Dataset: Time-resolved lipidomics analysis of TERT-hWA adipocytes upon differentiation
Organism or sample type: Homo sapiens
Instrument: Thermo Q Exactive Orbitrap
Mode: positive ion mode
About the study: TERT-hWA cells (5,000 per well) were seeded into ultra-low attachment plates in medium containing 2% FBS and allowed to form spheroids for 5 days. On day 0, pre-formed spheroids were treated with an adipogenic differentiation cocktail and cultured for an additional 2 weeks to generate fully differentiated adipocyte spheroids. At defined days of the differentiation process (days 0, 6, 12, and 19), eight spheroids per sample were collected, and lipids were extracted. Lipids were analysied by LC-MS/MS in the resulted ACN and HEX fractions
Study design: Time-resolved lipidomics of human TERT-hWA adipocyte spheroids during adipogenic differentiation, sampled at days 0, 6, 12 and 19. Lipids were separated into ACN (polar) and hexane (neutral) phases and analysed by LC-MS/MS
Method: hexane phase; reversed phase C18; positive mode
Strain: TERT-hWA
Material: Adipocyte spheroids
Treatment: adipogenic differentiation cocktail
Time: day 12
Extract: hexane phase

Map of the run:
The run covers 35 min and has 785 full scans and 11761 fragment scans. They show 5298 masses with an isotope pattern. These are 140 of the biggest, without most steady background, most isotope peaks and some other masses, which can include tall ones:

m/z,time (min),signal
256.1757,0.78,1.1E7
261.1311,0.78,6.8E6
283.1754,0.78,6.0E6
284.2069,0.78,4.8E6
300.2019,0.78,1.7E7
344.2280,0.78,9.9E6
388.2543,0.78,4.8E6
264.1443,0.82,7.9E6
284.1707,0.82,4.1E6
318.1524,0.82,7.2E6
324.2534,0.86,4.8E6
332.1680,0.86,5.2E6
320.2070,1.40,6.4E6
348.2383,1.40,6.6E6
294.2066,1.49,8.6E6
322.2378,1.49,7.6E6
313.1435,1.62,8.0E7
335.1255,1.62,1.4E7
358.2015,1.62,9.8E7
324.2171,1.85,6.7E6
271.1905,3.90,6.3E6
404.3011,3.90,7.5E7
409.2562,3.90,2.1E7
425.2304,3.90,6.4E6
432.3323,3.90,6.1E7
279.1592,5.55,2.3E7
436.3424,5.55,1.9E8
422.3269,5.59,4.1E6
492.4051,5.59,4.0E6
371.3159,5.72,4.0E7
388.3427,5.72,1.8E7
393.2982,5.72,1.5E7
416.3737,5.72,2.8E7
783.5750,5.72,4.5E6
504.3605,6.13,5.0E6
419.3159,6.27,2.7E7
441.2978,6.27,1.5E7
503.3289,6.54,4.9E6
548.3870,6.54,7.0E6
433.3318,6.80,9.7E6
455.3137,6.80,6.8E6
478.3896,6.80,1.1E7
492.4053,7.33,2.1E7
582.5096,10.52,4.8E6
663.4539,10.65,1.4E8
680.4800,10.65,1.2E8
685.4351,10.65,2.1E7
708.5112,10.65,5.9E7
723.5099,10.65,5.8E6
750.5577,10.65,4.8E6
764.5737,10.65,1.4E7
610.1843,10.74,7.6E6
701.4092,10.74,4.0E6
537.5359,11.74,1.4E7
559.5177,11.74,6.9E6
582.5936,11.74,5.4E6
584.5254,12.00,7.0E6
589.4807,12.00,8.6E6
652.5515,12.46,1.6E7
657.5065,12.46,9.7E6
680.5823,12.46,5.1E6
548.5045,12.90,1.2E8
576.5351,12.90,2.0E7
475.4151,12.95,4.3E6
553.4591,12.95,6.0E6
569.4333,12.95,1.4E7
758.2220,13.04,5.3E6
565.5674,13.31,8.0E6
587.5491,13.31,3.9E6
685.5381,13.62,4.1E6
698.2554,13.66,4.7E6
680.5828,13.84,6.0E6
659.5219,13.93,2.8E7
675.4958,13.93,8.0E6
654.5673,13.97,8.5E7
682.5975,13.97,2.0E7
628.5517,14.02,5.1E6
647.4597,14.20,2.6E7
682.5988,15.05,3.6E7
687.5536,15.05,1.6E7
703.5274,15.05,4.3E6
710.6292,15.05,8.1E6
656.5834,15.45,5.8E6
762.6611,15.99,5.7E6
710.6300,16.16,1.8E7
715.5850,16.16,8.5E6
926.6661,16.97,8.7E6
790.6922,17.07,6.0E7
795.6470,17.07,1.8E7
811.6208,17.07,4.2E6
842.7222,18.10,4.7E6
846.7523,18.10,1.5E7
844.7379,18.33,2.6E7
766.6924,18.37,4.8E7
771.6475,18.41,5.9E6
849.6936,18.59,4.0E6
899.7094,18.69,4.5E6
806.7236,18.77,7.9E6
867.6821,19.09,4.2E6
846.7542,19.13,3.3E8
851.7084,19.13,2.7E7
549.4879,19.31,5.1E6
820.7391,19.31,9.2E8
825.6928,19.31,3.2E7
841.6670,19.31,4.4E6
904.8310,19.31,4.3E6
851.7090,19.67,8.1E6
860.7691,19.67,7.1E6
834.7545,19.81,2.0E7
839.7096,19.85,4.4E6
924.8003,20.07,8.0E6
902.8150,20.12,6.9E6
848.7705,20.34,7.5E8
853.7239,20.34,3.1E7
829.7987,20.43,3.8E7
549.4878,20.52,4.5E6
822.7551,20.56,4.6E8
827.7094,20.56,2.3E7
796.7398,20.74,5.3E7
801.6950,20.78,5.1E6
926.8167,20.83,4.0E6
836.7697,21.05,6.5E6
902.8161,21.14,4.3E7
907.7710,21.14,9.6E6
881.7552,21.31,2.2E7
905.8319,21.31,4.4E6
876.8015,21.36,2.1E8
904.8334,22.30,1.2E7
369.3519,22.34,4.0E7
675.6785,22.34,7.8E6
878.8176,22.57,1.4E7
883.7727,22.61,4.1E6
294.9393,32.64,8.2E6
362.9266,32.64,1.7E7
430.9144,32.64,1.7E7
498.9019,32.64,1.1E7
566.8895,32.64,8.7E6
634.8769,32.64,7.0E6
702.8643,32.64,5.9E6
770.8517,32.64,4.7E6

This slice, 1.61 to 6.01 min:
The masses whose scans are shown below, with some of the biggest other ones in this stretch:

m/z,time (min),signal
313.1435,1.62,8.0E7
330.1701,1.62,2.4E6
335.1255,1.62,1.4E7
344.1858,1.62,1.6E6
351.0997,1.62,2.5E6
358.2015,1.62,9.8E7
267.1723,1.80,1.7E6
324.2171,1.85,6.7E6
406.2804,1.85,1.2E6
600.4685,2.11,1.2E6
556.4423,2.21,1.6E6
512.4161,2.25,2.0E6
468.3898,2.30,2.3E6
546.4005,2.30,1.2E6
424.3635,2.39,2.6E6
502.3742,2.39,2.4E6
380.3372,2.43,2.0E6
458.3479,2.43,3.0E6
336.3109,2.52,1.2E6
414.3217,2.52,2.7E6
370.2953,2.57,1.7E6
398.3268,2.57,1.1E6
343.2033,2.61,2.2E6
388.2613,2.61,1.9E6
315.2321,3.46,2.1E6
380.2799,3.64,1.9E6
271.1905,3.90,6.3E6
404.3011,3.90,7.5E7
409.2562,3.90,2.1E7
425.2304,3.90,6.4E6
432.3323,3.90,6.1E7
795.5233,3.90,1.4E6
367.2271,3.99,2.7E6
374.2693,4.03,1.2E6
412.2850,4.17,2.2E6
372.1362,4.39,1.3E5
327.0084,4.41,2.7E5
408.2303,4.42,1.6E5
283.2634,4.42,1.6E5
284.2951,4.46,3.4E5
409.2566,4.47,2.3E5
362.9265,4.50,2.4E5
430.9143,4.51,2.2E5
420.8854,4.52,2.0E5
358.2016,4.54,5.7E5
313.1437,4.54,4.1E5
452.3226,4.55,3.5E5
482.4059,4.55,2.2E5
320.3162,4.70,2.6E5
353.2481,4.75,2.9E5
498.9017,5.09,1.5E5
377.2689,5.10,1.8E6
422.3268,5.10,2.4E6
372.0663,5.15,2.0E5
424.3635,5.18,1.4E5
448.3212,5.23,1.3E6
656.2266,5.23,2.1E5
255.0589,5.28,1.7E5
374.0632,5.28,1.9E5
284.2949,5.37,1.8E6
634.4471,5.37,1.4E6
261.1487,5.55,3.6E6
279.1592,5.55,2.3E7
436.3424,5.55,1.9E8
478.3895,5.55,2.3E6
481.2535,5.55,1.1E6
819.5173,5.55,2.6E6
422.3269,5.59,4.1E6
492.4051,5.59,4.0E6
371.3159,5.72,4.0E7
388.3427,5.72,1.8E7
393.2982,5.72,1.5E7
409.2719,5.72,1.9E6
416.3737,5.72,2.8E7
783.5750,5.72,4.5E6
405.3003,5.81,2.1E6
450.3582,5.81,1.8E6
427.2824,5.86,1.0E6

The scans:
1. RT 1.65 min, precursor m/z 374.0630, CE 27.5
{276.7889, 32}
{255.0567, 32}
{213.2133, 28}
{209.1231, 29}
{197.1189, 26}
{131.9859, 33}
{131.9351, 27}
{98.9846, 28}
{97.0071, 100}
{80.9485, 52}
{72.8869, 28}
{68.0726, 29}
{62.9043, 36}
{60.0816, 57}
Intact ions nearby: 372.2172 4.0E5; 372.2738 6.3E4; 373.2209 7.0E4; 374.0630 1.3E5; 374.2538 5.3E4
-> Reads as inorganic or metal-containing ion. This scan alone may not settle the call.

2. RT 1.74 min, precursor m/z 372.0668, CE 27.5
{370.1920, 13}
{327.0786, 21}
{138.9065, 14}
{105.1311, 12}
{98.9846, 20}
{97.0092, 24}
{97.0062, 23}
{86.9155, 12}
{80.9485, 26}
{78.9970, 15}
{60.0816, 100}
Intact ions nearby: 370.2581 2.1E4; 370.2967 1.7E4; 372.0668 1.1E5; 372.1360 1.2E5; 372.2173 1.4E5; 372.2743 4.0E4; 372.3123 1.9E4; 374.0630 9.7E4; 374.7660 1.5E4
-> Reads as inorganic or metal-containing ion. This scan alone may not settle the call. The spectrum may be mixed.

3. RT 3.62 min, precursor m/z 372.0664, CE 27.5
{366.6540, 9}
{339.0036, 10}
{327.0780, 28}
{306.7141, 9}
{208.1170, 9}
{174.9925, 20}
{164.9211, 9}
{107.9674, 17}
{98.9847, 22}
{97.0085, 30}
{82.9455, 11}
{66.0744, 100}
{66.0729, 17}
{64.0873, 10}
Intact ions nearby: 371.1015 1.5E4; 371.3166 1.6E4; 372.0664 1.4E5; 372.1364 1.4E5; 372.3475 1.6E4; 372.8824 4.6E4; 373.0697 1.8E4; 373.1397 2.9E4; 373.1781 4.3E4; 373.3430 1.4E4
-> Reads as inorganic or metal-containing ion. This scan alone may not settle the call. The spectrum may be mixed.

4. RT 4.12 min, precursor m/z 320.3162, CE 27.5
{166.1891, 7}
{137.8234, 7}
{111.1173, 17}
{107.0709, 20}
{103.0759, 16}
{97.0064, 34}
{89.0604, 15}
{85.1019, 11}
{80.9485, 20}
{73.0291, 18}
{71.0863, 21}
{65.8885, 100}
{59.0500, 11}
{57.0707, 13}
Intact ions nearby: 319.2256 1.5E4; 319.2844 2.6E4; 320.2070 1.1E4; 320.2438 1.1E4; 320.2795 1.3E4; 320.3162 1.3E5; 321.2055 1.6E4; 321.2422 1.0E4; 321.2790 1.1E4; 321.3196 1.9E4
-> Tentative composition C18H42NO3+. Some main peaks are unassigned, so the spectrum may be mixed.

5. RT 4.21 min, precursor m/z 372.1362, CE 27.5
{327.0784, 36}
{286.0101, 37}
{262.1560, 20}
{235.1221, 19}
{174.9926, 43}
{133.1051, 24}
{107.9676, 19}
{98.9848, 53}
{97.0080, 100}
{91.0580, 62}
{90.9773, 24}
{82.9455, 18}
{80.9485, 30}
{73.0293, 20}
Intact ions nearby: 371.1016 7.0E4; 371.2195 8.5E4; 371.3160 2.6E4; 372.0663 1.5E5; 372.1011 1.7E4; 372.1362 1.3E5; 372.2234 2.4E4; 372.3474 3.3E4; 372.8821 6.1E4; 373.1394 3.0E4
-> Neutral losses: C2H7N to 327.0784. Small ions: 73.0293 C3H5O2+. No confident formula. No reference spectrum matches. The spectrum may be mixed.

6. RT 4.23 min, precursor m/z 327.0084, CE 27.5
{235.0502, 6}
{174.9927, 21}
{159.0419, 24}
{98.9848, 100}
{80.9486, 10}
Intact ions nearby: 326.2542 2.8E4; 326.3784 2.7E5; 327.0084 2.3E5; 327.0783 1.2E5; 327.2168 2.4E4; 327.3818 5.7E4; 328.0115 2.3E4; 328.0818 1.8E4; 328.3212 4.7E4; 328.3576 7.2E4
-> Tentative composition C9H19Cl3O4P+. The spectrum may be mixed.

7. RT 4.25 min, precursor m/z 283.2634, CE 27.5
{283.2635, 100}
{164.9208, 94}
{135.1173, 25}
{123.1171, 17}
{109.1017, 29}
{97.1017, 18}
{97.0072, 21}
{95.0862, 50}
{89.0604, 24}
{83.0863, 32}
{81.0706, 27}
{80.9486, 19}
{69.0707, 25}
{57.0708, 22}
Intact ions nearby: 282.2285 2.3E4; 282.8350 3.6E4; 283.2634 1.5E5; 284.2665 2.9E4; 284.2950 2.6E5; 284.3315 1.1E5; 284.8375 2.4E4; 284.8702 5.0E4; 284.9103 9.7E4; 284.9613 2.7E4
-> Likely formula C18H34O2 ([M+H]+, ion C18H35O2+).
Assigned peaks:
- 283.2635 C18H35O2+ precursor
- 135.1173 C10H15+
- 123.1171 C9H15+ loss of C9H20O2
- 109.1017 C8H13+ loss of C10H22O2
- 97.1017 C7H13+ loss of C11H22O2
- 95.0862 C7H11+ loss of C11H24O2
- 83.0863 C6H11+
- 81.0706 C6H9+
- 69.0707 C5H9+
- 57.0708 C4H9+

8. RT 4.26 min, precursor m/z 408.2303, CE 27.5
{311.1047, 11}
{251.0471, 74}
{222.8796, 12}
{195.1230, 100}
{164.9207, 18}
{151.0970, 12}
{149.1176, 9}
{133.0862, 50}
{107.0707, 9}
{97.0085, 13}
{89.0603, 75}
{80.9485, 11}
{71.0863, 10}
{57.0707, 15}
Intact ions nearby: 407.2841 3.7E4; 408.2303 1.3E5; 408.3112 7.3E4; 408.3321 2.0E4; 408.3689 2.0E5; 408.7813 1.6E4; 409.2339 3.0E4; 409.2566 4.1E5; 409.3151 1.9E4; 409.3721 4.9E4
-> Small ions: 149.1176 C7H17O3+, 107.0707 C4H11O3+, 89.0603 C4H9O2+, 71.0863 C5H11+, 57.0707 C4H9+. Possible markers: 89.0603 (polyethylene glycol unit). No confident formula. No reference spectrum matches. The spectrum may be mixed.

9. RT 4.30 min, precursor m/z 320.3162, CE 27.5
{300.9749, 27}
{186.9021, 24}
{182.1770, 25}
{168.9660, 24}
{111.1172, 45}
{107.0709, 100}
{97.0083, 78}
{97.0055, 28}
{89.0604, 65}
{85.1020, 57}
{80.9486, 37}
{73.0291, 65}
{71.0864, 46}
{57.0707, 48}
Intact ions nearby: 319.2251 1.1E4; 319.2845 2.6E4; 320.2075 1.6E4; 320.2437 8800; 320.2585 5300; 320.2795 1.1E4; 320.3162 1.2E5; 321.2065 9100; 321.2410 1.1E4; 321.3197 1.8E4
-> Tentative composition C18H42NO3+.
Structure candidates for C18H38O3 [M+NH4]+, most likely first:
- 2-(2-tetradecoxyethoxy)ethanol, CCCCCCCCCCCCCCOCCOCCO, p=0.29
- something else, p=0.71
Assigned peaks:
- 111.1172 C8H15+
- 107.0709 C4H11O3+
- 85.1020 C6H13+
- 73.0291 C3H5O2+
- 71.0864 C5H11+
- 57.0707 C4H9+

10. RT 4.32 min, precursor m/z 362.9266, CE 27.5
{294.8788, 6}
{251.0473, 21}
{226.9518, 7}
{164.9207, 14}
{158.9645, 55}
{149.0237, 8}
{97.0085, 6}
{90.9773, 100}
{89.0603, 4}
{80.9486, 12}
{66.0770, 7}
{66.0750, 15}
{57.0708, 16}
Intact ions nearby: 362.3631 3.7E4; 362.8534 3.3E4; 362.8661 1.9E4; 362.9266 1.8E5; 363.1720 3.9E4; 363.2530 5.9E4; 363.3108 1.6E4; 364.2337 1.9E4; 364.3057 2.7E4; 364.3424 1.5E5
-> Reads as salt cluster ion. The spectrum may be mixed.

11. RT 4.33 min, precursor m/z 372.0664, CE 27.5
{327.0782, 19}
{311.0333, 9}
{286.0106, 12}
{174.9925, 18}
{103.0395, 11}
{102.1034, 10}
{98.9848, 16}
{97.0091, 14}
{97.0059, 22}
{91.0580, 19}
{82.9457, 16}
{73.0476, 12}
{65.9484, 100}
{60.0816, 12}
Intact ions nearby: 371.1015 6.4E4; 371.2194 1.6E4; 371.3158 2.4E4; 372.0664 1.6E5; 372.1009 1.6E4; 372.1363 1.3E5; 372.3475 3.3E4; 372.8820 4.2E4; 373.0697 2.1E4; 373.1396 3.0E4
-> Small ions: 103.0395 C4H7O3+, 102.1034 C4H12N3+, 60.0816 C3H10N+. No confident formula. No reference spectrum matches. The spectrum may be mixed.

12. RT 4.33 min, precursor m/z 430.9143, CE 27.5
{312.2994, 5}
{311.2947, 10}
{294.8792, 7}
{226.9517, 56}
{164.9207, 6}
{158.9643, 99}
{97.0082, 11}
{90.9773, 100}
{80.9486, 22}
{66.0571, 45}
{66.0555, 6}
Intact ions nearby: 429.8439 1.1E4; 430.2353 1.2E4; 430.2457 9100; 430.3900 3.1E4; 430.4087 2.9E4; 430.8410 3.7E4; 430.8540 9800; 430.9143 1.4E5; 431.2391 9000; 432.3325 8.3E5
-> Reads as salt cluster ion.

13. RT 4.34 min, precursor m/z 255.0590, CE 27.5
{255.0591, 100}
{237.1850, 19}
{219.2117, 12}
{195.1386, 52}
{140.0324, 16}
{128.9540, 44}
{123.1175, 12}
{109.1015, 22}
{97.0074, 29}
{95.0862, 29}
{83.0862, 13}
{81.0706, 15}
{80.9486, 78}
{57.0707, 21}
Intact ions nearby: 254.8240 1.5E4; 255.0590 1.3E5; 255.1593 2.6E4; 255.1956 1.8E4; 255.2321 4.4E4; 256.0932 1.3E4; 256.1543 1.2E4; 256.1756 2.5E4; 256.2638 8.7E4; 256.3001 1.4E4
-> No confident formula. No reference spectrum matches.

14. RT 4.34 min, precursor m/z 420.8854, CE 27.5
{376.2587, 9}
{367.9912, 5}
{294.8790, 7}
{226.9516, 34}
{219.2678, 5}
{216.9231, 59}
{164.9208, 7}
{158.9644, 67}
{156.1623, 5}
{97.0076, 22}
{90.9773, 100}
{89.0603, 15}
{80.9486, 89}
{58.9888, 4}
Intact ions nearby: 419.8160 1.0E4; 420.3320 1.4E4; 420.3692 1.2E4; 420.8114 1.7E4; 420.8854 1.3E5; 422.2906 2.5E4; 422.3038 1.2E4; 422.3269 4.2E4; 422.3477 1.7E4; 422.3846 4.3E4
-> Reads as inorganic or metal-containing ion.

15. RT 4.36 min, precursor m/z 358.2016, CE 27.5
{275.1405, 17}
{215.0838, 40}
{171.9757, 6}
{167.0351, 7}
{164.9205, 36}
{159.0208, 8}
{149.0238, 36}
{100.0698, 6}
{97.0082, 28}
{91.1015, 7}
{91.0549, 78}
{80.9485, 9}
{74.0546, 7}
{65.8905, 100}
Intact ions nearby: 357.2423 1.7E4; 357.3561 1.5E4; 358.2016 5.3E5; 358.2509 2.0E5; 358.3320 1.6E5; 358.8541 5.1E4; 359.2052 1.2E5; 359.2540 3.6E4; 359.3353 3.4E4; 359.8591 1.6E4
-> Tentative composition C21H28NO4+. This scan alone may not settle the call. Some main peaks are unassigned, so the spectrum may be mixed.

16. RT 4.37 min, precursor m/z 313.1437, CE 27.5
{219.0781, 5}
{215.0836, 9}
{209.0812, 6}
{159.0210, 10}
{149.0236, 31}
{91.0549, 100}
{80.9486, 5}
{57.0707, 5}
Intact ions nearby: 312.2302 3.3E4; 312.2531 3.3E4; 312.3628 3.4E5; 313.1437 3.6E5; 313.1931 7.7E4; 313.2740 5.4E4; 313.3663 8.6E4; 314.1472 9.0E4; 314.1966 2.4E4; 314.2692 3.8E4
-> Likely Benzyl butyl phthalate, CCCCOC(=O)c1ccccc1C(=O)OCc1ccccc1 or a close isomer (C19H20O4, [M+H]+). Likely class: Benzene and substituted derivatives.
Assigned peaks:
- 209.0812 C11H13O4+ loss of C8H8
- 149.0236 C8H5O3+ loss of C11H16O
- 91.0549 C7H7+
- 57.0707 C4H9+

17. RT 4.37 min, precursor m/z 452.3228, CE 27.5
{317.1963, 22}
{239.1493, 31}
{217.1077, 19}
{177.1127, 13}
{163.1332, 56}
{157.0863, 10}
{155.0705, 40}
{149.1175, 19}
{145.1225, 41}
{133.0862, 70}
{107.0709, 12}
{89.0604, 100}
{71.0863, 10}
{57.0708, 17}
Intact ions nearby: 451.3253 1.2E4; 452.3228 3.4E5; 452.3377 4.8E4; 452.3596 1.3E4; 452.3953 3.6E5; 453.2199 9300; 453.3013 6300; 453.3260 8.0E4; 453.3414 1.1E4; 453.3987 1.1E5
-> Likely Bis[2-(2-butoxyethoxy)ethyl] hexandioate, CCCCOCCOCCOC(=O)CCCCC(=O)OCCOCCOCCCC (C22H42O8, [M+NH4]+). The spectrum may be mixed.
Structure candidates for C22H42O8 [M+NH4]+, most likely first:
- Bis[2-(2-butoxyethoxy)ethyl] hexandioate, CCCCOCCOCCOC(=O)CCCCC(=O)OCCOCCOCCCC, p=0.72
- something else, p=0.28
Assigned peaks:
- 239.1493 C10H23O6+
- 217.1077 C10H17O5+
- 177.1127 C8H17O4+
- 163.1332 C8H19O3+ (*OCCOCCOCCCC)
- 157.0863 C8H13O3+
- 155.0705 C8H11O3+
- 149.1175 C7H17O3+
- 145.1225 C8H17O2+ (*CCOCCOCCCC)
- 133.0862 C6H13O3+
- 107.0709 C4H11O3+
- 89.0604 C4H9O2+
- 71.0863 C5H11+
- 57.0708 C4H9+ (*CCCC)

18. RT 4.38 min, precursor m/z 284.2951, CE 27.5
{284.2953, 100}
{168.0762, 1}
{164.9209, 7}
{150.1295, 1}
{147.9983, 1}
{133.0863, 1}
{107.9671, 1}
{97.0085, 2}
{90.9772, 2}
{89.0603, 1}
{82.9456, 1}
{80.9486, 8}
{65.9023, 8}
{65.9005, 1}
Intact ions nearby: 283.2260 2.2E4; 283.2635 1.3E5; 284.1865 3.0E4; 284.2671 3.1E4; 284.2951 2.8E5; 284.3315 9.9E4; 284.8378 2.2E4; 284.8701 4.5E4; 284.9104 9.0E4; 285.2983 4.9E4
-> Tentative composition C18H38NO+. The call may need more than this one scan.

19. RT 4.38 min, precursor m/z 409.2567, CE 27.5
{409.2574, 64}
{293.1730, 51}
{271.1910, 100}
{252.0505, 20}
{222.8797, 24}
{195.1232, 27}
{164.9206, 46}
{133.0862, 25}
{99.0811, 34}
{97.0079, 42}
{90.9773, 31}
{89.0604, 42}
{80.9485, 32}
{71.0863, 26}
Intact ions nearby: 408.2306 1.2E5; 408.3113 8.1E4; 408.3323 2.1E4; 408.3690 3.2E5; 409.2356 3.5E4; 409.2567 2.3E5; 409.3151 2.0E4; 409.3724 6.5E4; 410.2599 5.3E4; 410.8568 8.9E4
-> [M+Na]+ of C21H38O6; best candidate, uncertain: Tricaproin (C6:0), CCCCCC(=O)OCC(COC(=O)CCCCC)OC(=O)CCCCC. Likely class: Glycerolipids.
Structure candidates for C21H38O6 [M+Na]+, most likely first:
- Tricaproin (C6:0), CCCCCC(=O)OCC(COC(=O)CCCCC)OC(=O)CCCCC, p=0.61
- 2,3-bis(2-ethylbutanoyloxy)propyl 2-ethylbutanoate, CCC(CC)C(=O)OCC(COC(=O)C(CC)CC)OC(=O)C(CC)CC, p=0.06
- 2,3-bis(2-methylpentanoyloxy)propyl 2-methylpentanoate, CCCC(C)C(=O)OCC(COC(=O)C(C)CCC)OC(=O)C(C)CCC, p=0.06
- something else, p=0.27
Assigned peaks:
- 409.2574 C21H38NaO6+ precursor
- 293.1730 C15H26NaO4+ loss of C6H12O2
- 271.1910 C15H27O4+ loss of C6H11NaO2
- 195.1232 C8H19O5+
- 99.0811 C6H11O+
- 71.0863 C5H11+

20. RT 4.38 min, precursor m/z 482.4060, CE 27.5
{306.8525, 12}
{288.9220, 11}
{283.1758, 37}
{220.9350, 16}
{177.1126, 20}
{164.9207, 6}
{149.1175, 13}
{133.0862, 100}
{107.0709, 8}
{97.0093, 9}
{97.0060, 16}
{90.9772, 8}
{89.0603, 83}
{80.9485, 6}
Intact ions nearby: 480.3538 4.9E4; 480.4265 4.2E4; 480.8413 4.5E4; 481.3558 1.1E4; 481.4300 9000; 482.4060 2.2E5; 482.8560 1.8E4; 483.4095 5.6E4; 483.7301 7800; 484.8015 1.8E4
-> Likely formula C25H52O7 ([M+NH4]+, ion C25H56NO7+). Likely class: Organooxygen compounds.
Structure candidates for C25H52O7 [M+NH4]+, most likely first:
- CCCCCCCCCCCCCOCCOCCOCCOCCOCCOCCO, p=0.27
- CCCCCCCCCCCC(C)OCCOCCOCCOCCOCCOCCO (in silico), p=0.08
- something else, p=0.65
Assigned peaks:
- 283.1758 C12H27O7+ loss of C13H29N
- 149.1175 C7H17O3+
- 107.0709 C4H11O3+

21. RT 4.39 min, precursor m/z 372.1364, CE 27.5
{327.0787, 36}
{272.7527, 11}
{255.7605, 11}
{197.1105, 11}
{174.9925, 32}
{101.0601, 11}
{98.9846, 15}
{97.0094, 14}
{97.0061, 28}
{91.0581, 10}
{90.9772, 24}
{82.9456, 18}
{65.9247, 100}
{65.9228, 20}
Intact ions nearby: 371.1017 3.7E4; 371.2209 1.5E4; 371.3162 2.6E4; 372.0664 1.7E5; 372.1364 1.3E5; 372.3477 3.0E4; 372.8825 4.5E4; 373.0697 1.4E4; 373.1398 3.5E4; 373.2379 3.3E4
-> Neutral losses: C2H7N to 327.0787. Small ions: 101.0601 C5H9O2+. No confident formula. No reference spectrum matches. The spectrum may be mixed.

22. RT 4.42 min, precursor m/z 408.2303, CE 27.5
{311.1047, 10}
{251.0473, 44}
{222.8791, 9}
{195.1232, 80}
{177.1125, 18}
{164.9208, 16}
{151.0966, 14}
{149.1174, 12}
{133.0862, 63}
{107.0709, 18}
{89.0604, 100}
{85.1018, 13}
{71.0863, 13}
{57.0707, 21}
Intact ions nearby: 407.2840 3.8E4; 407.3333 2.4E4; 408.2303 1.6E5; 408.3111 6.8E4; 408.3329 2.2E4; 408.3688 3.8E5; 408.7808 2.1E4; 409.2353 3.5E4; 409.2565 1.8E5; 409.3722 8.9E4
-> Small ions: 149.1174 C7H17O3+, 107.0709 C4H11O3+, 89.0604 C4H9O2+, 85.1018 C6H13+, 71.0863 C5H11+, 57.0707 C4H9+. Possible markers: 89.0604 (polyethylene glycol unit). No confident formula. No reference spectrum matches. The spectrum may be mixed.

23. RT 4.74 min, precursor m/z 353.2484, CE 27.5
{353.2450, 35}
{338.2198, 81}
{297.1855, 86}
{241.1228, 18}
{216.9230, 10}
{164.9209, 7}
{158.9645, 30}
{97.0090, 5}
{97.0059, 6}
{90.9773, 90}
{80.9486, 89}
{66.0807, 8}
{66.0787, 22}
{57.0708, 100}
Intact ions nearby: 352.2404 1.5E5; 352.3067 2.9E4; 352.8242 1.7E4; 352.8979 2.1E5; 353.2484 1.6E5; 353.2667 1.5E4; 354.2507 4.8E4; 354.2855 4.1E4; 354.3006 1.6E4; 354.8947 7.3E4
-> Neutral losses: C4H8 to 297.1855. Small ions: 57.0708 C4H9+. No confident formula. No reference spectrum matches. The spectrum may be mixed.

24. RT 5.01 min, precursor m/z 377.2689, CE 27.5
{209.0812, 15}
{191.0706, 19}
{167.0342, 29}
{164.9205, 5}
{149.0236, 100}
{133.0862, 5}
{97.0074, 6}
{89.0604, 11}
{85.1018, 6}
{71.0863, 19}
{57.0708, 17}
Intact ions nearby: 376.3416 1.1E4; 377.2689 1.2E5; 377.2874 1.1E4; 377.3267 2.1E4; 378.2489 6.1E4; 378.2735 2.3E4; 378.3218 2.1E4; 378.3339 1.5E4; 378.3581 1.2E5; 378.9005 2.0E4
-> Composition C23H37O4+; not identified further. Likely class: Benzene and substituted derivatives.
Assigned peaks:
- 209.0812 C11H13O4+ loss of C12H24
- 191.0706 C11H11O3+ loss of C12H26O
- 167.0342 C8H7O4+
- 149.0236 C8H5O3+
- 85.1018 C6H13+
- 71.0863 C5H11+
- 57.0708 C4H9+

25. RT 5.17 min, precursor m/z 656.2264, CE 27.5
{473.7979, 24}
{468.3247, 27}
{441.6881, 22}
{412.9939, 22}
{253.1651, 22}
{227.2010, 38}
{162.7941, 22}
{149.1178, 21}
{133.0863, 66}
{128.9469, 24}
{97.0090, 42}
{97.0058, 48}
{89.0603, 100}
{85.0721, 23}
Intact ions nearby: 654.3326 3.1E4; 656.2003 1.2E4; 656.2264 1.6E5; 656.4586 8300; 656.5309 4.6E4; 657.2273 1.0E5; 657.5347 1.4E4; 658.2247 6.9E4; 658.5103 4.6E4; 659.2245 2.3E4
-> Small ions: 149.1178 C7H17O3+, 133.0863 C6H13O3+, 89.0603 C4H9O2+. Possible markers: 133.0863 (polyethylene glycol unit), 89.0603 (polyethylene glycol unit). No confident formula. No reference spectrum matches.

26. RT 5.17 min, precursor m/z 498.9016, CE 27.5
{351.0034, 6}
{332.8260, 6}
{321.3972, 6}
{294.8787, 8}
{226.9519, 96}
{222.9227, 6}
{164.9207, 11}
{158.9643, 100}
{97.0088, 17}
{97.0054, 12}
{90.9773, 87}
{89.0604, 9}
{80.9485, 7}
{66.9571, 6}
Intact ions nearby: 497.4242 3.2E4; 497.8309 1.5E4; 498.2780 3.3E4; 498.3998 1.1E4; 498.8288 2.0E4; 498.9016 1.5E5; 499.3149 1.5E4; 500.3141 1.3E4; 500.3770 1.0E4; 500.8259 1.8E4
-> Reads as salt cluster ion.

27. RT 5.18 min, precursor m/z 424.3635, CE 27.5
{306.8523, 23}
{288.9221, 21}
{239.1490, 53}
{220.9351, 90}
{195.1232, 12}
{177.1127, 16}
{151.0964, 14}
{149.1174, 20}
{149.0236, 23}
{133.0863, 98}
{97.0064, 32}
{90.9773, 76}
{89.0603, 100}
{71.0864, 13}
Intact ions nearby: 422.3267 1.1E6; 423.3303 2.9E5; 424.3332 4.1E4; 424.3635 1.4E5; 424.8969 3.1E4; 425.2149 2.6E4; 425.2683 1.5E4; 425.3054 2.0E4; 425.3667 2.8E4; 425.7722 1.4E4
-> Tentatively Laureth-5, CCCCCCCCCCCCOCCOCCOCCOCCOCCO or a related isomer (C22H46O6, [M+NH4]+). Likely class: Organooxygen compounds.
Assigned peaks:
- 239.1490 C10H23O6+ loss of C12H27N
- 195.1232 C8H19O5+
- 151.0964 C6H15O4+
- 149.1174 C7H17O3+
- 71.0864 C5H11+

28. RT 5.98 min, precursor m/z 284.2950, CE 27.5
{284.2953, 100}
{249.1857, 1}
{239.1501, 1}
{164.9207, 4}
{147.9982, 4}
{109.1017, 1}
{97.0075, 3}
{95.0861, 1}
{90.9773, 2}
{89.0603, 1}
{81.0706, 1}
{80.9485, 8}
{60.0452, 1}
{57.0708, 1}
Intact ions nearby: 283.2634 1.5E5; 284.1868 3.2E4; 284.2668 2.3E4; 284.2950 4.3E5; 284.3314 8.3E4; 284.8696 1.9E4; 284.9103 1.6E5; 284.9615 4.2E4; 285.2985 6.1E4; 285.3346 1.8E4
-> Small ions: 81.0706 C6H9+, 60.0452 C2H6NO+, 57.0708 C4H9+. No confident formula. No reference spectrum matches.

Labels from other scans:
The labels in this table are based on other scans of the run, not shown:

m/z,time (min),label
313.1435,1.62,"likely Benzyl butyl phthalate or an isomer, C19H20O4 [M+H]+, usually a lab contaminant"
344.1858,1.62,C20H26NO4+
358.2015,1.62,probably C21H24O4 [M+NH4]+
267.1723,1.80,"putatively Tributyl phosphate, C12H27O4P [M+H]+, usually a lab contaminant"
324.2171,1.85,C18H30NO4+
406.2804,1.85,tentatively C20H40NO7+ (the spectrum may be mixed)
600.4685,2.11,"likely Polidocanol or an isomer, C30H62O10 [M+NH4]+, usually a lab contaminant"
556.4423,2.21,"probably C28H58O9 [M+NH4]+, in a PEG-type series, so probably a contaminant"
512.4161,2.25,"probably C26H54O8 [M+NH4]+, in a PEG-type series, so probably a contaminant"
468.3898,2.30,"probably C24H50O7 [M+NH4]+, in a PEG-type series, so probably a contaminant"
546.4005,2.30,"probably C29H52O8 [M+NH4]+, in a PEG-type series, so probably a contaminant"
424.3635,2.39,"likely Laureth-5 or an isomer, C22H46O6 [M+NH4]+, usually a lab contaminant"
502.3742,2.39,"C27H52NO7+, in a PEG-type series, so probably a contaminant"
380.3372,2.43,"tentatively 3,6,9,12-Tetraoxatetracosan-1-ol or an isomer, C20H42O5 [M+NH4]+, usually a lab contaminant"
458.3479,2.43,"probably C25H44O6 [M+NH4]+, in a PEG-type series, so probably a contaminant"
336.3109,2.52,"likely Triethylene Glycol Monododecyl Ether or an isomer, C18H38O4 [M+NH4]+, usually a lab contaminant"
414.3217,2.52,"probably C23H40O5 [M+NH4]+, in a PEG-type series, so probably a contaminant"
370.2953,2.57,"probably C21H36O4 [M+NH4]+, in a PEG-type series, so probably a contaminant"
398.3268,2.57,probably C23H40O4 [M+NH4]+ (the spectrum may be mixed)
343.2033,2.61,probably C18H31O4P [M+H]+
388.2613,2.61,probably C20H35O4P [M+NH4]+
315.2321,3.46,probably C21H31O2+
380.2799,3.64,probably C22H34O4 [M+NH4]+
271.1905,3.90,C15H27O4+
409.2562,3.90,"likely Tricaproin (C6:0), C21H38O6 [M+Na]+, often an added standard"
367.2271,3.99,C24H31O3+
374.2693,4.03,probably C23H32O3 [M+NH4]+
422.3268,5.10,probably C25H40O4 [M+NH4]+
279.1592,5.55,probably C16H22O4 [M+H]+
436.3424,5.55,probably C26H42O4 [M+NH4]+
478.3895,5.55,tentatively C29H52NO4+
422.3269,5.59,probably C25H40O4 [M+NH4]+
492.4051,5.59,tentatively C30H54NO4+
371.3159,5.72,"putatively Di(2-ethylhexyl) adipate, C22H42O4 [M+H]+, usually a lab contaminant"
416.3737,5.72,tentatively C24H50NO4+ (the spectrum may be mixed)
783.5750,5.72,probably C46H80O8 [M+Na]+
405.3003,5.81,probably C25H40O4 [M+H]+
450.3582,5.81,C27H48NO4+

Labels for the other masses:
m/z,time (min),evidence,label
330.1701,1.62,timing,"probably [M+NH4]+ of the molecule that gives 313.1435 (likely Benzyl butyl phthalate or an isomer), usually a lab contaminant"
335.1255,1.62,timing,"probably [M+Na]+ of the molecule that gives 313.1435 (likely Benzyl butyl phthalate or an isomer), usually a lab contaminant"
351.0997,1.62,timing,"probably [M+K]+ of the molecule that gives 313.1435 (likely Benzyl butyl phthalate or an isomer), usually a lab contaminant"
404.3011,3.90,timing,"probably [M+NH4]+ of the molecule that gives 409.2562 (likely Tricaproin (C6:0)), often an added standard"
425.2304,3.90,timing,"probably [M+K]+ of the molecule that gives 409.2562 (likely Tricaproin (C6:0)), often an added standard"
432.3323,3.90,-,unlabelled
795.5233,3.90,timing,"probably [2M+Na]+ of the molecule that gives 409.2562 (likely Tricaproin (C6:0)), often an added standard"
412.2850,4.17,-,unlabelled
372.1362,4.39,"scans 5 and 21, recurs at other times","unlabelled (perhaps background, or a peak's tail)"
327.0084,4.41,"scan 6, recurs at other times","tentatively C9H19Cl3O4P+ (the spectrum may be mixed) (perhaps background, or a peak's tail)"
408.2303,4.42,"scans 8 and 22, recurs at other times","unlabelled (perhaps background, or a peak's tail)"
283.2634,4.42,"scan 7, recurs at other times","probably C18H34O2 [M+H]+ (perhaps background, or a peak's tail)"
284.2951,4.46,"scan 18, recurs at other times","tentatively C18H38NO+ (perhaps background, or a peak's tail)"
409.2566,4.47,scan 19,"tentatively Tricaproin (C6:0), C21H38O6 [M+Na]+, often an added standard"
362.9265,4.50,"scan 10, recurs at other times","probably a salt cluster ion (perhaps background, or a peak's tail)"
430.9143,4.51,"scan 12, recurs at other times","probably a salt cluster ion (perhaps background, or a peak's tail)"
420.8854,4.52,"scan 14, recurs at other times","probably an inorganic or metal-containing ion (perhaps background, or a peak's tail)"
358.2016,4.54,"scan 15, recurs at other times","tentatively C21H28NO4+ (the spectrum may be mixed) (perhaps background, or a peak's tail)"
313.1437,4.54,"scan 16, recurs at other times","likely Benzyl butyl phthalate or an isomer, C19H20O4 [M+H]+, usually a lab contaminant (perhaps background, or a peak's tail)"
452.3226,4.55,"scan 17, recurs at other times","likely Bis[2-(2-butoxyethoxy)ethyl] hexandioate, C22H42O8 [M+NH4]+ (the spectrum may be mixed), usually a lab contaminant (perhaps background, or a peak's tail)"
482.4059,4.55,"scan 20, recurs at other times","probably C25H52O7 [M+NH4]+ (perhaps background, or a peak's tail)"
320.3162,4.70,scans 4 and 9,tentatively C18H42NO3+ (the spectrum may be mixed)
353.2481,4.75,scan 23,unlabelled
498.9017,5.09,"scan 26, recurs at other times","probably a salt cluster ion (perhaps background, or a peak's tail)"
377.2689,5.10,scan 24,C23H37O4+
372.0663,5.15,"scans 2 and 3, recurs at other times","probably an inorganic or metal-containing ion (perhaps background, or a peak's tail)"
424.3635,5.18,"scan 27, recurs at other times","tentatively Laureth-5 or an isomer, C22H46O6 [M+NH4]+, usually a lab contaminant (perhaps background, or a peak's tail)"
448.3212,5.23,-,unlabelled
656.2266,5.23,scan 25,unlabelled
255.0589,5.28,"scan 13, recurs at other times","unlabelled (perhaps background, or a peak's tail)"
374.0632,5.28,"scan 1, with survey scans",probably an isotope peak of 372.0663
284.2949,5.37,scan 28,unlabelled
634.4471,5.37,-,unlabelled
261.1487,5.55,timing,probably [M+H-H2O]+ of the molecule that gives 279.1592 (C16H22O4)
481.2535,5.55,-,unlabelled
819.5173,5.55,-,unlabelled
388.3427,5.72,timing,"probably [M+NH4]+ of the molecule that gives 371.3159 (putatively Di(2-ethylhexyl) adipate), usually a lab contaminant"
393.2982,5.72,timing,"probably [M+Na]+ of the molecule that gives 371.3159 (putatively Di(2-ethylhexyl) adipate), usually a lab contaminant"
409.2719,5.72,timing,"probably [M+K]+ of the molecule that gives 371.3159 (putatively Di(2-ethylhexyl) adipate), usually a lab contaminant"
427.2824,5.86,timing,probably [M+Na]+ of the molecule that gives 405.3003 (C25H40O4)

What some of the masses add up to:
- At 1.62 min, 4 masses probably come from one molecule, likely Benzyl butyl phthalate or an isomer (C19H20O4), usually a lab contaminant: 313.1435 [M+H]+, 335.1255 [M+Na]+, 330.1701 [M+NH4]+ and 351.0997 [M+K]+.
- At 3.90 min, 4 masses probably come from one molecule, likely Tricaproin (C6:0) (C21H38O6), often an added standard: 409.2562 [M+Na]+, 404.3011 [M+NH4]+, 425.2304 [M+K]+ and 795.5233 [2M+Na]+.
- At 5.55 min, 2 masses probably come from one molecule, C16H22O4: 279.1592 [M+H]+ and 261.1487 [M+H-H2O]+.
- At 5.72 min, 4 masses probably come from one molecule, putatively Di(2-ethylhexyl) adipate (C22H42O4), usually a lab contaminant: 371.3159 [M+H]+, 393.2982 [M+Na]+, 388.3427 [M+NH4]+ and 409.2719 [M+K]+.
- At 5.81 min, 2 masses probably come from one molecule, C25H40O4: 405.3003 [M+H]+ and 427.2824 [M+Na]+.